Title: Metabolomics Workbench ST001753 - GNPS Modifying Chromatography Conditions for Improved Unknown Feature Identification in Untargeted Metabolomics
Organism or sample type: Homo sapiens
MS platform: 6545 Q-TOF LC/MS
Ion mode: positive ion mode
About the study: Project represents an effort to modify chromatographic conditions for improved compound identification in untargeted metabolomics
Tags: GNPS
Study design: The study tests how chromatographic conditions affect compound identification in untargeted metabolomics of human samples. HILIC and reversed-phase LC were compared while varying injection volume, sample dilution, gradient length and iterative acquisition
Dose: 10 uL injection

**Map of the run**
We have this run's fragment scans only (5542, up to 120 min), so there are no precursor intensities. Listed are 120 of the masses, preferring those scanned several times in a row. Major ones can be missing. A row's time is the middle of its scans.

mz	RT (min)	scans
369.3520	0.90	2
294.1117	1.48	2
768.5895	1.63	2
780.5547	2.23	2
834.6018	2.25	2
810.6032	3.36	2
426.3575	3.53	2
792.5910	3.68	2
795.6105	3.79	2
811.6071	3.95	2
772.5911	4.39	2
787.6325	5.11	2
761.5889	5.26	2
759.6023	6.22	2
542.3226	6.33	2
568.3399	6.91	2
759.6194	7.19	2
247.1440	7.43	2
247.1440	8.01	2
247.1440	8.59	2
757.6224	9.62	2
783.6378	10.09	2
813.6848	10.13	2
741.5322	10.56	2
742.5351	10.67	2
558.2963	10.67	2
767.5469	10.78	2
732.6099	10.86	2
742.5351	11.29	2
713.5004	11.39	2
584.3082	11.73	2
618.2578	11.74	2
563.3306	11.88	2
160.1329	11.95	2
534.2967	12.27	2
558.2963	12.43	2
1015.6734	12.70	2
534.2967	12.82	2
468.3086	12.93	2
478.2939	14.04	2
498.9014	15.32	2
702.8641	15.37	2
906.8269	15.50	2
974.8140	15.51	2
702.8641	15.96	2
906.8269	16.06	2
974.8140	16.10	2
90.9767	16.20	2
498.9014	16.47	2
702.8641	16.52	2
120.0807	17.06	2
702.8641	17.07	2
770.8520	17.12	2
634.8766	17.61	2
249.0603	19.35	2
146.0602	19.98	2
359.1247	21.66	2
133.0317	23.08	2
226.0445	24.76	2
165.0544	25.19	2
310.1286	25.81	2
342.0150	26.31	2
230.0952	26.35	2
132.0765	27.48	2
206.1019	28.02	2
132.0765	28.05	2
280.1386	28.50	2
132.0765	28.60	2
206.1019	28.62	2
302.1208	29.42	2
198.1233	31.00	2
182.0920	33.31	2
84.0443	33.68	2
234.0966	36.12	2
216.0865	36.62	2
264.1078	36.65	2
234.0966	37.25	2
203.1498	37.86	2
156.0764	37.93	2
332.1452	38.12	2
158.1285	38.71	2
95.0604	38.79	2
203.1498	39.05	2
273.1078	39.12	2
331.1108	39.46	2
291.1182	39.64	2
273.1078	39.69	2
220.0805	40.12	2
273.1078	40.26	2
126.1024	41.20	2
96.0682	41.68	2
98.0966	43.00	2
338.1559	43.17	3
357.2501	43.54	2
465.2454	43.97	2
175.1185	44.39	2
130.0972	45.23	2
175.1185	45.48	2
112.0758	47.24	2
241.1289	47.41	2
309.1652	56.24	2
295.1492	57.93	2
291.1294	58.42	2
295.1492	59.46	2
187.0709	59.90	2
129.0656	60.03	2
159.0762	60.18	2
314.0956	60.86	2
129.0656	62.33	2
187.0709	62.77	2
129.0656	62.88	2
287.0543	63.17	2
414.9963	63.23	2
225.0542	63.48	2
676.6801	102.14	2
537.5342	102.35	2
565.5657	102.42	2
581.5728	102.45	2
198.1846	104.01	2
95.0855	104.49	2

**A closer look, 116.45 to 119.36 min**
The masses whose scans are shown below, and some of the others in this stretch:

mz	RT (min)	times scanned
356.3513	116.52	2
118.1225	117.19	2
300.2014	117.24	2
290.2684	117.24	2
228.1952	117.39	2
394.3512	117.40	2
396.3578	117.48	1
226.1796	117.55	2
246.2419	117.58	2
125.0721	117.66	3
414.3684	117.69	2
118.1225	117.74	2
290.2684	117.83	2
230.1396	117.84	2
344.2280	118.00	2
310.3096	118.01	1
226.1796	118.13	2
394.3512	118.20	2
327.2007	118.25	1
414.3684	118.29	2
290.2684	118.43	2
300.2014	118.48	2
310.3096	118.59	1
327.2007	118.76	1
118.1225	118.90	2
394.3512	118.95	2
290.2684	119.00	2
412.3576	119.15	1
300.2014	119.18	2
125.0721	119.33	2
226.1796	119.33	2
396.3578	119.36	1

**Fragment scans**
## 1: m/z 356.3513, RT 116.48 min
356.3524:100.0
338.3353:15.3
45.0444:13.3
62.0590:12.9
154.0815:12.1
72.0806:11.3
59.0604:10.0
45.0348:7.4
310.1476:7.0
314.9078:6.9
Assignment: Lipid: NAE 20:0 (C22H45NO2, [M+H]+).
Peak formulas, by exact mass: 62.0590 C2H8NO+; 72.0806 C4H10N+; 356.3524 C22H46NO2+ precursor

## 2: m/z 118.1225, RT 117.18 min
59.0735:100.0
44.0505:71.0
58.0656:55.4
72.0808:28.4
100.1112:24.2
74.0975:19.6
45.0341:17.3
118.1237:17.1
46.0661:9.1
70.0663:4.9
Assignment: Likely N,N-Diethylethanolamine, CCN(CC)CCO (C6H15NO, [M+H]+). Estimated probability 0.80.
Chance of each structure for C6H15NO [M+H]+: N,N-Diethylethanolamine, CCN(CC)CCO, p=80%; none of these, p=20%
Peak formulas, by exact mass: 44.0505 C2H6N+; 45.0341 C2H5O+; 46.0661 C2H8N+; 58.0656 C3H8N+; 70.0663 C4H8N+; 72.0808 C4H10N+; 74.0975 C4H12N+; 100.1112 C6H14N+; 118.1237 C6H16NO+ precursor

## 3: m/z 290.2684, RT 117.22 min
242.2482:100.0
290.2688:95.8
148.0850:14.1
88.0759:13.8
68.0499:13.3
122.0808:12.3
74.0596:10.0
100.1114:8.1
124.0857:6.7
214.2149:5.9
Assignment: Likely formula C16H35NO3 ([M+H]+, ion C16H36NO3+). Estimated probability 0.75.
Chance of each structure for C16H35NO3 [M+H]+: N,N-bis(2-hydroxyethyl)dodecan-1-amine oxide, CCCCCCCCCCCC[N+]([O-])(CCO)CCO, p=46%; none of these, p=54%
Peak formulas, by exact mass: 68.0499 C4H6N+; 74.0596 C3H8NO+; 88.0759 C4H10NO+; 100.1114 C6H14N+; 122.0808 C4H12NO3+; 214.2149 C13H28NO+; 242.2482 C15H32NO+; 290.2688 C16H36NO3+ precursor

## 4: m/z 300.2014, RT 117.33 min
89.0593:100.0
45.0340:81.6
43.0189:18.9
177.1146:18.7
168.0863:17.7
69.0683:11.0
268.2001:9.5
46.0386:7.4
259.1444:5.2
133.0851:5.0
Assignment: Likely Hexaethylene glycol, OCCOCCOCCOCCOCCOCCO (C12H26O7, [M+NH4]+). Estimated probability 0.87.
Chance of each structure for C12H26O7 [M+NH4]+: Hexaethylene glycol, OCCOCCOCCOCCOCCOCCO, p=87%; none of these, p=13%
Peak formulas, by exact mass: 43.0189 C2H3O+; 45.0340 C2H5O+; 89.0593 C4H9O2+ from *CCOCCO; 133.0851 C6H13O3+ from *CCOCCOCCO; 168.0863 C5H14NO5+

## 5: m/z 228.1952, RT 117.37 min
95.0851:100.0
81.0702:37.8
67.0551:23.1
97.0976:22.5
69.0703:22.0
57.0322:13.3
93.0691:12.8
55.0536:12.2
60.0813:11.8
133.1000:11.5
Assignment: Likely formula C13H22O2 ([M+NH4]+, ion C13H26NO2+). Estimated probability 0.72.
Peak formulas, by exact mass: 55.0536 C4H7+; 57.0322 C3H5O+; 67.0551 C5H7+; 69.0703 C5H9+; 81.0702 C6H9+; 93.0691 C7H9+; 95.0851 C7H11+; 133.1000 C10H13+

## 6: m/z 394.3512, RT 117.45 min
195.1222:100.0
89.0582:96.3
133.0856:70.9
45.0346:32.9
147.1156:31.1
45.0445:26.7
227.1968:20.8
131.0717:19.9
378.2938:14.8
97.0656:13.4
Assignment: Likely formula C21H44O5 ([M+NH4]+, ion C21H48NO5+). Estimated probability 0.87. Class: Organooxygen compounds. This scan alone may not settle the call.
Chance of each structure for C21H44O5 [M+NH4]+: 2-[2-[2-(2-tridecoxyethoxy)ethoxy]ethoxy]ethanol, CCCCCCCCCCCCCOCCOCCOCCOCCO, p=10%; 2-[2-[2-(2-tridecan-7-yloxyethoxy)ethoxy]ethoxy]ethanol, CCCCCCC(CCCCCC)OCCOCCOCCOCCO, p=5%; CCCCCCCCCCCC(C)OCCOCCOCCOCCO (in silico), p=4%; none of these, p=81%
Peak formulas, by exact mass: 45.0346 C2H5O+; 97.0656 C6H9O+; 147.1156 C11H15+; 195.1222 C8H19O5+

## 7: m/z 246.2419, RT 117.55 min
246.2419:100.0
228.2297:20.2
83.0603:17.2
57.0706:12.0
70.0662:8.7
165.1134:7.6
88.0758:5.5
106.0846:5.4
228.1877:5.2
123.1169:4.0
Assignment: Likely formula C14H31NO2 ([M+H]+, ion C14H32NO2+).

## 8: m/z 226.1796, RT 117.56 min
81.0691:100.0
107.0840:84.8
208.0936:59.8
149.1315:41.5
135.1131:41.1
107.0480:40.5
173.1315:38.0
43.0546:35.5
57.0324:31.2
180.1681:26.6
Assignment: Ion formula probably C13H24NO2+. Estimated probability 0.70.
Peak formulas, by exact mass: 43.0546 C3H7+; 57.0324 C3H5O+; 81.0691 C6H9+; 107.0480 C7H7O+; 149.1315 C11H17+; 173.1315 C13H17+

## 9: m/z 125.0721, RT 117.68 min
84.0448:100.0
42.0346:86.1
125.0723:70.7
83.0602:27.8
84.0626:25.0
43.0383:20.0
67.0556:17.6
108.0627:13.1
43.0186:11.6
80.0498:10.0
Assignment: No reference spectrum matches. No confident formula. Mass differences fit CH3NO to 80.0498. Fragments with one fitting formula: 84.0448 C4H6NO+, 83.0602 C4H7N2+, 80.0498 C5H6N+, 43.0186 C2H3O+, 42.0346 C2H4N+.

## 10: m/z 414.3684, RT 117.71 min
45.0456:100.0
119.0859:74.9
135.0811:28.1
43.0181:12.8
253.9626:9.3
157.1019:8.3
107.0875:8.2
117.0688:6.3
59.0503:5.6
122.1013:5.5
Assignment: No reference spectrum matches. Tentative formulas, best first: C23H48N3O3+ 0.51. If right, neutral C23H47N3O3, [M+H]+. Under C23H48N3O3+: peaks explained: 157.1019 C12H13+, 135.0811 C9H11O+, 119.0859 C9H11+, 117.0688 C9H9+, 59.0503 C3H7O+, 43.0181 C2H3O+.

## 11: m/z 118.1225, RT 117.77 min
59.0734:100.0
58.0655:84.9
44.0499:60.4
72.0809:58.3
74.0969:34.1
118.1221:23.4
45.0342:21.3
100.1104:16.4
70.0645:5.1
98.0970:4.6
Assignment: Likely N,N-Diethylethanolamine, CCN(CC)CCO (C6H15NO, [M+H]+). Estimated probability 0.80. Class: Organonitrogen compounds.
Chance of each structure for C6H15NO [M+H]+: N,N-Diethylethanolamine, CCN(CC)CCO, p=80%; none of these, p=20%
Peak formulas, by exact mass: 44.0499 C2H6N+; 45.0342 C2H5O+; 58.0655 C3H8N+; 70.0645 C4H8N+; 72.0809 C4H10N+; 74.0969 C4H12N+; 118.1221 C6H16NO+ precursor

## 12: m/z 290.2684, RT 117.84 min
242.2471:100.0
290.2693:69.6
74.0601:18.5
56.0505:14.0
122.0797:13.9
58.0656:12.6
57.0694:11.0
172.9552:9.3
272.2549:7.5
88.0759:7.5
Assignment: Tentatively N,N-bis(2-hydroxyethyl)dodecan-1-amine oxide, CCCCCCCCCCCC[N+]([O-])(CCO)CCO or a related isomer (C16H35NO3, [M+H]+). Estimated probability 0.51. Class: Organonitrogen compounds.
Chance of each structure for C16H35NO3 [M+H]+: N,N-bis(2-hydroxyethyl)dodecan-1-amine oxide, CCCCCCCCCCCC[N+]([O-])(CCO)CCO, p=30%; none of these, p=70%
Peak formulas, by exact mass: 56.0505 C3H6N+; 57.0694 C4H9+; 58.0656 C3H8N+; 74.0601 C3H8NO+; 88.0759 C4H10NO+; 242.2471 C15H32NO+; 290.2693 C16H36NO3+ precursor

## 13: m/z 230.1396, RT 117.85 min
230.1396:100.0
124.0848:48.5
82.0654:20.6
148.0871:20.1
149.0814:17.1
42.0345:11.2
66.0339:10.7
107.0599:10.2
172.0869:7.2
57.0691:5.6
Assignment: The ion is C12H16N5+. Estimated probability 0.94. Class: Diazines.
Peak formulas, by exact mass: 42.0345 C2H4N+; 57.0691 C4H9+; 66.0339 C4H4N+; 82.0654 C5H8N+; 107.0599 C6H7N2+; 148.0871 C8H10N3+; 149.0814 C7H9N4+; 172.0869 C10H10N3+; 230.1396 C12H16N5+ precursor

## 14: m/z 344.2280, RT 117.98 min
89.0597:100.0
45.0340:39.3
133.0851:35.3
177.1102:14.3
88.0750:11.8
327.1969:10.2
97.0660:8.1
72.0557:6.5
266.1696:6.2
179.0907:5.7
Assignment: Likely heptaethylene glycol, OCCOCCOCCOCCOCCOCCOCCO or a close isomer (C14H30O8, [M+NH4]+). Estimated probability 0.86. Class: Organooxygen compounds.
Chance of each structure for C14H30O8 [M+NH4]+: heptaethylene glycol, OCCOCCOCCOCCOCCOCCOCCO, p=44%; none of these, p=56%
Peak formulas, by exact mass: 45.0340 C2H5O+; 89.0597 C4H9O2+; 97.0660 C6H9O+; 133.0851 C6H13O3+; 179.0907 C7H15O5+

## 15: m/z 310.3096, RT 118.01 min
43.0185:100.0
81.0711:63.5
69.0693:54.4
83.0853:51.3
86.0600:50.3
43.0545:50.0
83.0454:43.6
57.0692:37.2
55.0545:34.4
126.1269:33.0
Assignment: Ion formula probably C20H40NO+. Estimated probability 0.58.
Peak formulas, by exact mass: 43.0185 C2H3O+; 43.0545 C3H7+; 55.0545 C4H7+; 57.0692 C4H9+; 69.0693 C5H9+; 81.0711 C6H9+; 83.0853 C6H11+; 86.0600 C4H8NO+; 126.1269 C8H16N+

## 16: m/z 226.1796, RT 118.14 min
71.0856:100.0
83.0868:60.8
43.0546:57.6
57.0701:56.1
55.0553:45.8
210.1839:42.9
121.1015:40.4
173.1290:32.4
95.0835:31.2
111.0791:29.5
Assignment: Likely formula C13H23NO2 ([M+H]+, ion C13H24NO2+). Estimated probability 0.72.
Peak formulas, by exact mass: 43.0546 C3H7+; 55.0553 C4H7+; 57.0701 C4H9+; 71.0856 C5H11+; 83.0868 C6H11+; 111.0791 C7H11O+; 121.1015 C9H13+

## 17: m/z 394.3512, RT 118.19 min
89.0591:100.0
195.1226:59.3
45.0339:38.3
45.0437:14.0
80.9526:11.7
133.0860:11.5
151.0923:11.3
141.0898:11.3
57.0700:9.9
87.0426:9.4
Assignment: Likely formula C21H44O5 ([M+NH4]+, ion C21H48NO5+). This scan alone may not settle the call. Estimated probability 0.87.
Chance of each structure for C21H44O5 [M+NH4]+: 2-[2-[2-(2-tridecoxyethoxy)ethoxy]ethoxy]ethanol, CCCCCCCCCCCCCOCCOCCOCCOCCO, p=10%; 2-[2-[2-(2-tridecan-7-yloxyethoxy)ethoxy]ethoxy]ethanol, CCCCCCC(CCCCCC)OCCOCCOCCOCCO, p=5%; CCCCCCCCCCCC(C)OCCOCCOCCOCCO (in silico), p=4%; none of these, p=81%
Peak formulas, by exact mass: 45.0339 C2H5O+; 57.0700 C4H9+; 141.0898 C8H13O2+; 195.1226 C8H19O5+

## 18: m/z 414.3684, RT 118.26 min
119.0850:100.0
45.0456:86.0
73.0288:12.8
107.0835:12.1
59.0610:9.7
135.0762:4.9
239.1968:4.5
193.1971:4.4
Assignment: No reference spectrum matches. Tentative formulas, best first: C23H48N3O3+ 0.57. If right, neutral C23H47N3O3, [M+H]+. Under C23H48N3O3+: assigned product ions: 135.0762 C4H11N2O3+, 119.0850 C9H11+, 73.0288 C3H5O2+, 59.0610 C2H7N2+.

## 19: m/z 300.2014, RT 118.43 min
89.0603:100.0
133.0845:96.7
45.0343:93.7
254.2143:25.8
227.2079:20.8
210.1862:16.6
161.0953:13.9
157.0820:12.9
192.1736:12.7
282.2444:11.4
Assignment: Likely Hexaethylene glycol, OCCOCCOCCOCCOCCOCCO (C12H26O7, [M+NH4]+). Estimated probability 0.87.
Chance of each structure for C12H26O7 [M+NH4]+: Hexaethylene glycol, OCCOCCOCCOCCOCCOCCO, p=87%; none of these, p=13%
Peak formulas, by exact mass: 45.0343 C2H5O+; 89.0603 C4H9O2+ from *CCOCCO; 133.0845 C6H13O3+ from *CCOCCOCCO; 161.0953 C11H13O+

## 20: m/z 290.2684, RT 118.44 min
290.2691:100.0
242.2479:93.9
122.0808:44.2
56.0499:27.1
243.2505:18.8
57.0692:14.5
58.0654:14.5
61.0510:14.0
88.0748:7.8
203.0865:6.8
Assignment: Tentatively N,N-bis(2-hydroxyethyl)dodecan-1-amine oxide, CCCCCCCCCCCC[N+]([O-])(CCO)CCO or a related isomer (C16H35NO3, [M+H]+). Estimated probability 0.50.
Chance of each structure for C16H35NO3 [M+H]+: N,N-bis(2-hydroxyethyl)dodecan-1-amine oxide, CCCCCCCCCCCC[N+]([O-])(CCO)CCO, p=29%; none of these, p=71%
Peak formulas, by exact mass: 56.0499 C3H6N+; 57.0692 C4H9+; 58.0654 C3H8N+; 88.0748 C4H10NO+; 122.0808 C4H12NO3+; 242.2479 C15H32NO+; 290.2691 C16H36NO3+ precursor

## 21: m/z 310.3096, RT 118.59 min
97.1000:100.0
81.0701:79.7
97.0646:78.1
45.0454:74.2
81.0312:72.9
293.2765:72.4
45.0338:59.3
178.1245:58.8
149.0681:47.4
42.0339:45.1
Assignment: Likely formula C20H39NO ([M+H]+, ion C20H40NO+). Some main peaks are unassigned, so the spectrum may be mixed.

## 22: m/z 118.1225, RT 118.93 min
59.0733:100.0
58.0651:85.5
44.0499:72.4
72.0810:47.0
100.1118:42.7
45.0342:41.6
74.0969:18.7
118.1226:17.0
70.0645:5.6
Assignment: Likely N,N-Diethylethanolamine, CCN(CC)CCO (C6H15NO, [M+H]+). Estimated probability 0.80. Class: Organonitrogen compounds.
Chance of each structure for C6H15NO [M+H]+: N,N-Diethylethanolamine, CCN(CC)CCO, p=80%; none of these, p=20%
Peak formulas, by exact mass: 44.0499 C2H6N+; 45.0342 C2H5O+; 58.0651 C3H8N+; 70.0645 C4H8N+; 72.0810 C4H10N+; 74.0969 C4H12N+; 100.1118 C6H14N+; 118.1226 C6H16NO+ precursor

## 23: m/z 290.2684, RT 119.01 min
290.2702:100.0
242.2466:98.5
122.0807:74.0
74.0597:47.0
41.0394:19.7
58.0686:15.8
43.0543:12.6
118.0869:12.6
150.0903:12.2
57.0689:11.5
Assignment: Tentatively N,N-bis(2-hydroxyethyl)dodecan-1-amine oxide, CCCCCCCCCCCC[N+]([O-])(CCO)CCO or a related isomer (C16H35NO3, [M+H]+). Estimated probability 0.53. Class: Organonitrogen compounds.
Peak formulas, by exact mass: 41.0394 C3H5+; 43.0543 C3H7+; 57.0689 C4H9+; 74.0597 C3H8NO+; 118.0869 C5H12NO2+; 122.0807 C4H12NO3+; 242.2466 C15H32NO+; 290.2702 C16H36NO3+ precursor

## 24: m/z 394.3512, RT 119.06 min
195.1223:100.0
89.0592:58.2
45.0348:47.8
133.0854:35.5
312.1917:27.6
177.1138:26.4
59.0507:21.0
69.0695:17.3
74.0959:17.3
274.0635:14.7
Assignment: Likely formula C21H44O5 ([M+NH4]+, ion C21H48NO5+). This scan alone may not settle the call. Estimated probability 0.76.
Chance of each structure for C21H44O5 [M+NH4]+: 2-[2-[2-(2-tridecoxyethoxy)ethoxy]ethoxy]ethanol, CCCCCCCCCCCCCOCCOCCOCCOCCO, p=11%; none of these, p=89%
Peak formulas, by exact mass: 45.0348 C2H5O+; 69.0695 C5H9+; 195.1223 C8H19O5+

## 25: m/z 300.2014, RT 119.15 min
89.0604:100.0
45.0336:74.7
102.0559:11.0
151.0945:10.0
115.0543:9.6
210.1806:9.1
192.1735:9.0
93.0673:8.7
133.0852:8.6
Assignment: Likely Hexaethylene glycol, OCCOCCOCCOCCOCCOCCO (C12H26O7, [M+NH4]+). Estimated probability 0.88.
Chance of each structure for C12H26O7 [M+NH4]+: Hexaethylene glycol, OCCOCCOCCOCCOCCOCCO, p=88%; none of these, p=12%
Peak formulas, by exact mass: 45.0336 C2H5O+; 89.0604 C4H9O2+ from *CCOCCO; 115.0543 C9H7+; 133.0852 C6H13O3+ from *CCOCCOCCO

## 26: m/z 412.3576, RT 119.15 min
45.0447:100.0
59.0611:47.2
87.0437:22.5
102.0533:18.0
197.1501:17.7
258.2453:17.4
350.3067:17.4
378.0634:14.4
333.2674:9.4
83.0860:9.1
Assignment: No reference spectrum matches. No confident formula. Fragments with one fitting formula: 87.0437 C4H7O2+, 83.0860 C6H11+, 59.0611 C2H7N2+.

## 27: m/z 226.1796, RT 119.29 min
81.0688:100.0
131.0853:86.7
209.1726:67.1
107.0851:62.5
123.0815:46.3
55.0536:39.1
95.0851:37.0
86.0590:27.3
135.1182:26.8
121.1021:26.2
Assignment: Ion formula probably C13H24NO2+. Estimated probability 0.90.
Peak formulas, by exact mass: 55.0536 C4H7+; 81.0688 C6H9+; 86.0590 C4H8NO+; 95.0851 C7H11+; 107.0851 C8H11+; 121.1021 C9H13+; 123.0815 C8H11O+; 131.0853 C10H11+

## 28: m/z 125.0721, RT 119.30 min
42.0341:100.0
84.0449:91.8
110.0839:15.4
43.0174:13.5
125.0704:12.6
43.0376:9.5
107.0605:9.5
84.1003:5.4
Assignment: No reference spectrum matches. No confident formula. Fragments with one fitting formula: 84.0449 C4H6NO+, 43.0174 C2H3O+, 42.0341 C2H4N+.

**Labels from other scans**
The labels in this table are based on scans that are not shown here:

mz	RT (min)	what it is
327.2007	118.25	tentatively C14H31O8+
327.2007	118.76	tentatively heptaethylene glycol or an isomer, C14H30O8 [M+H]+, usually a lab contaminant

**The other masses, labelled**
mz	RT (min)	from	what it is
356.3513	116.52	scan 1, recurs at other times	NAE 20:0, C22H45NO2 [M+H]+ (perhaps background, or a peak's tail)
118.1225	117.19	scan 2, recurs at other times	likely N,N-Diethylethanolamine, C6H15NO [M+H]+, usually a lab contaminant (perhaps background, or a peak's tail)
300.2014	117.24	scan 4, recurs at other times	likely Hexaethylene glycol, C12H26O7 [M+NH4]+, usually a lab contaminant (perhaps background, or a peak's tail)
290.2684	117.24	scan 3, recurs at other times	probably C16H35NO3 [M+H]+ (perhaps background, or a peak's tail)
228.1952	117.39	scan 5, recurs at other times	probably C13H22O2 [M+NH4]+ (perhaps background, or a peak's tail)
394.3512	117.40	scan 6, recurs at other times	probably C21H44O5 [M+NH4]+ (perhaps background, or a peak's tail)
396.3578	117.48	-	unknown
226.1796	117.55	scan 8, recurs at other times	tentatively C13H24NO2+ (perhaps background, or a peak's tail)
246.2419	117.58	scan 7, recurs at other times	probably C14H31NO2 [M+H]+ (perhaps background, or a peak's tail)
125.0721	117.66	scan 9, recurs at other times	unknown (perhaps background, or a peak's tail)
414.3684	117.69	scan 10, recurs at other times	unknown (perhaps background, or a peak's tail)
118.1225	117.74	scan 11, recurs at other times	likely N,N-Diethylethanolamine, C6H15NO [M+H]+, usually a lab contaminant (perhaps background, or a peak's tail)
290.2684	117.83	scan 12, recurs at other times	tentatively N,N-bis(2-hydroxyethyl)dodecan-1-amine oxide or an isomer, C16H35NO3 [M+H]+, usually a lab contaminant (perhaps background, or a peak's tail)
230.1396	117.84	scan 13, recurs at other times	C12H16N5+ (perhaps background, or a peak's tail)
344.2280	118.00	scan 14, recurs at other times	likely heptaethylene glycol or an isomer, C14H30O8 [M+NH4]+, usually a lab contaminant (perhaps background, or a peak's tail)
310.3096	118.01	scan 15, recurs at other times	tentatively C20H40NO+ (perhaps background, or a peak's tail)
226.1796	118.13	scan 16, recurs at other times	probably C13H23NO2 [M+H]+ (perhaps background, or a peak's tail)
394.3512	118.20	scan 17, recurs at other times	probably C21H44O5 [M+NH4]+ (perhaps background, or a peak's tail)
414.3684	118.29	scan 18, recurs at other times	unknown (perhaps background, or a peak's tail)
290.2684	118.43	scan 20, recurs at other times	tentatively N,N-bis(2-hydroxyethyl)dodecan-1-amine oxide or an isomer, C16H35NO3 [M+H]+, usually a lab contaminant (perhaps background, or a peak's tail)
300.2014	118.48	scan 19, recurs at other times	likely Hexaethylene glycol, C12H26O7 [M+NH4]+, usually a lab contaminant (perhaps background, or a peak's tail)
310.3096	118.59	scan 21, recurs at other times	probably C20H39NO [M+H]+ (the spectrum may be mixed) (perhaps background, or a peak's tail)
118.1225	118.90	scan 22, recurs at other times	likely N,N-Diethylethanolamine, C6H15NO [M+H]+, usually a lab contaminant (perhaps background, or a peak's tail)
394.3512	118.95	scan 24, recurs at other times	probably C21H44O5 [M+NH4]+ (perhaps background, or a peak's tail)
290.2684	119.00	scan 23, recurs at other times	tentatively N,N-bis(2-hydroxyethyl)dodecan-1-amine oxide or an isomer, C16H35NO3 [M+H]+, usually a lab contaminant (perhaps background, or a peak's tail)
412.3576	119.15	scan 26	unknown
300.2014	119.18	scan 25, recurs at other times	likely Hexaethylene glycol, C12H26O7 [M+NH4]+, usually a lab contaminant (perhaps background, or a peak's tail)
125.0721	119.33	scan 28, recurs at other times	unknown (perhaps background, or a peak's tail)
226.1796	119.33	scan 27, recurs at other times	tentatively C13H24NO2+ (perhaps background, or a peak's tail)
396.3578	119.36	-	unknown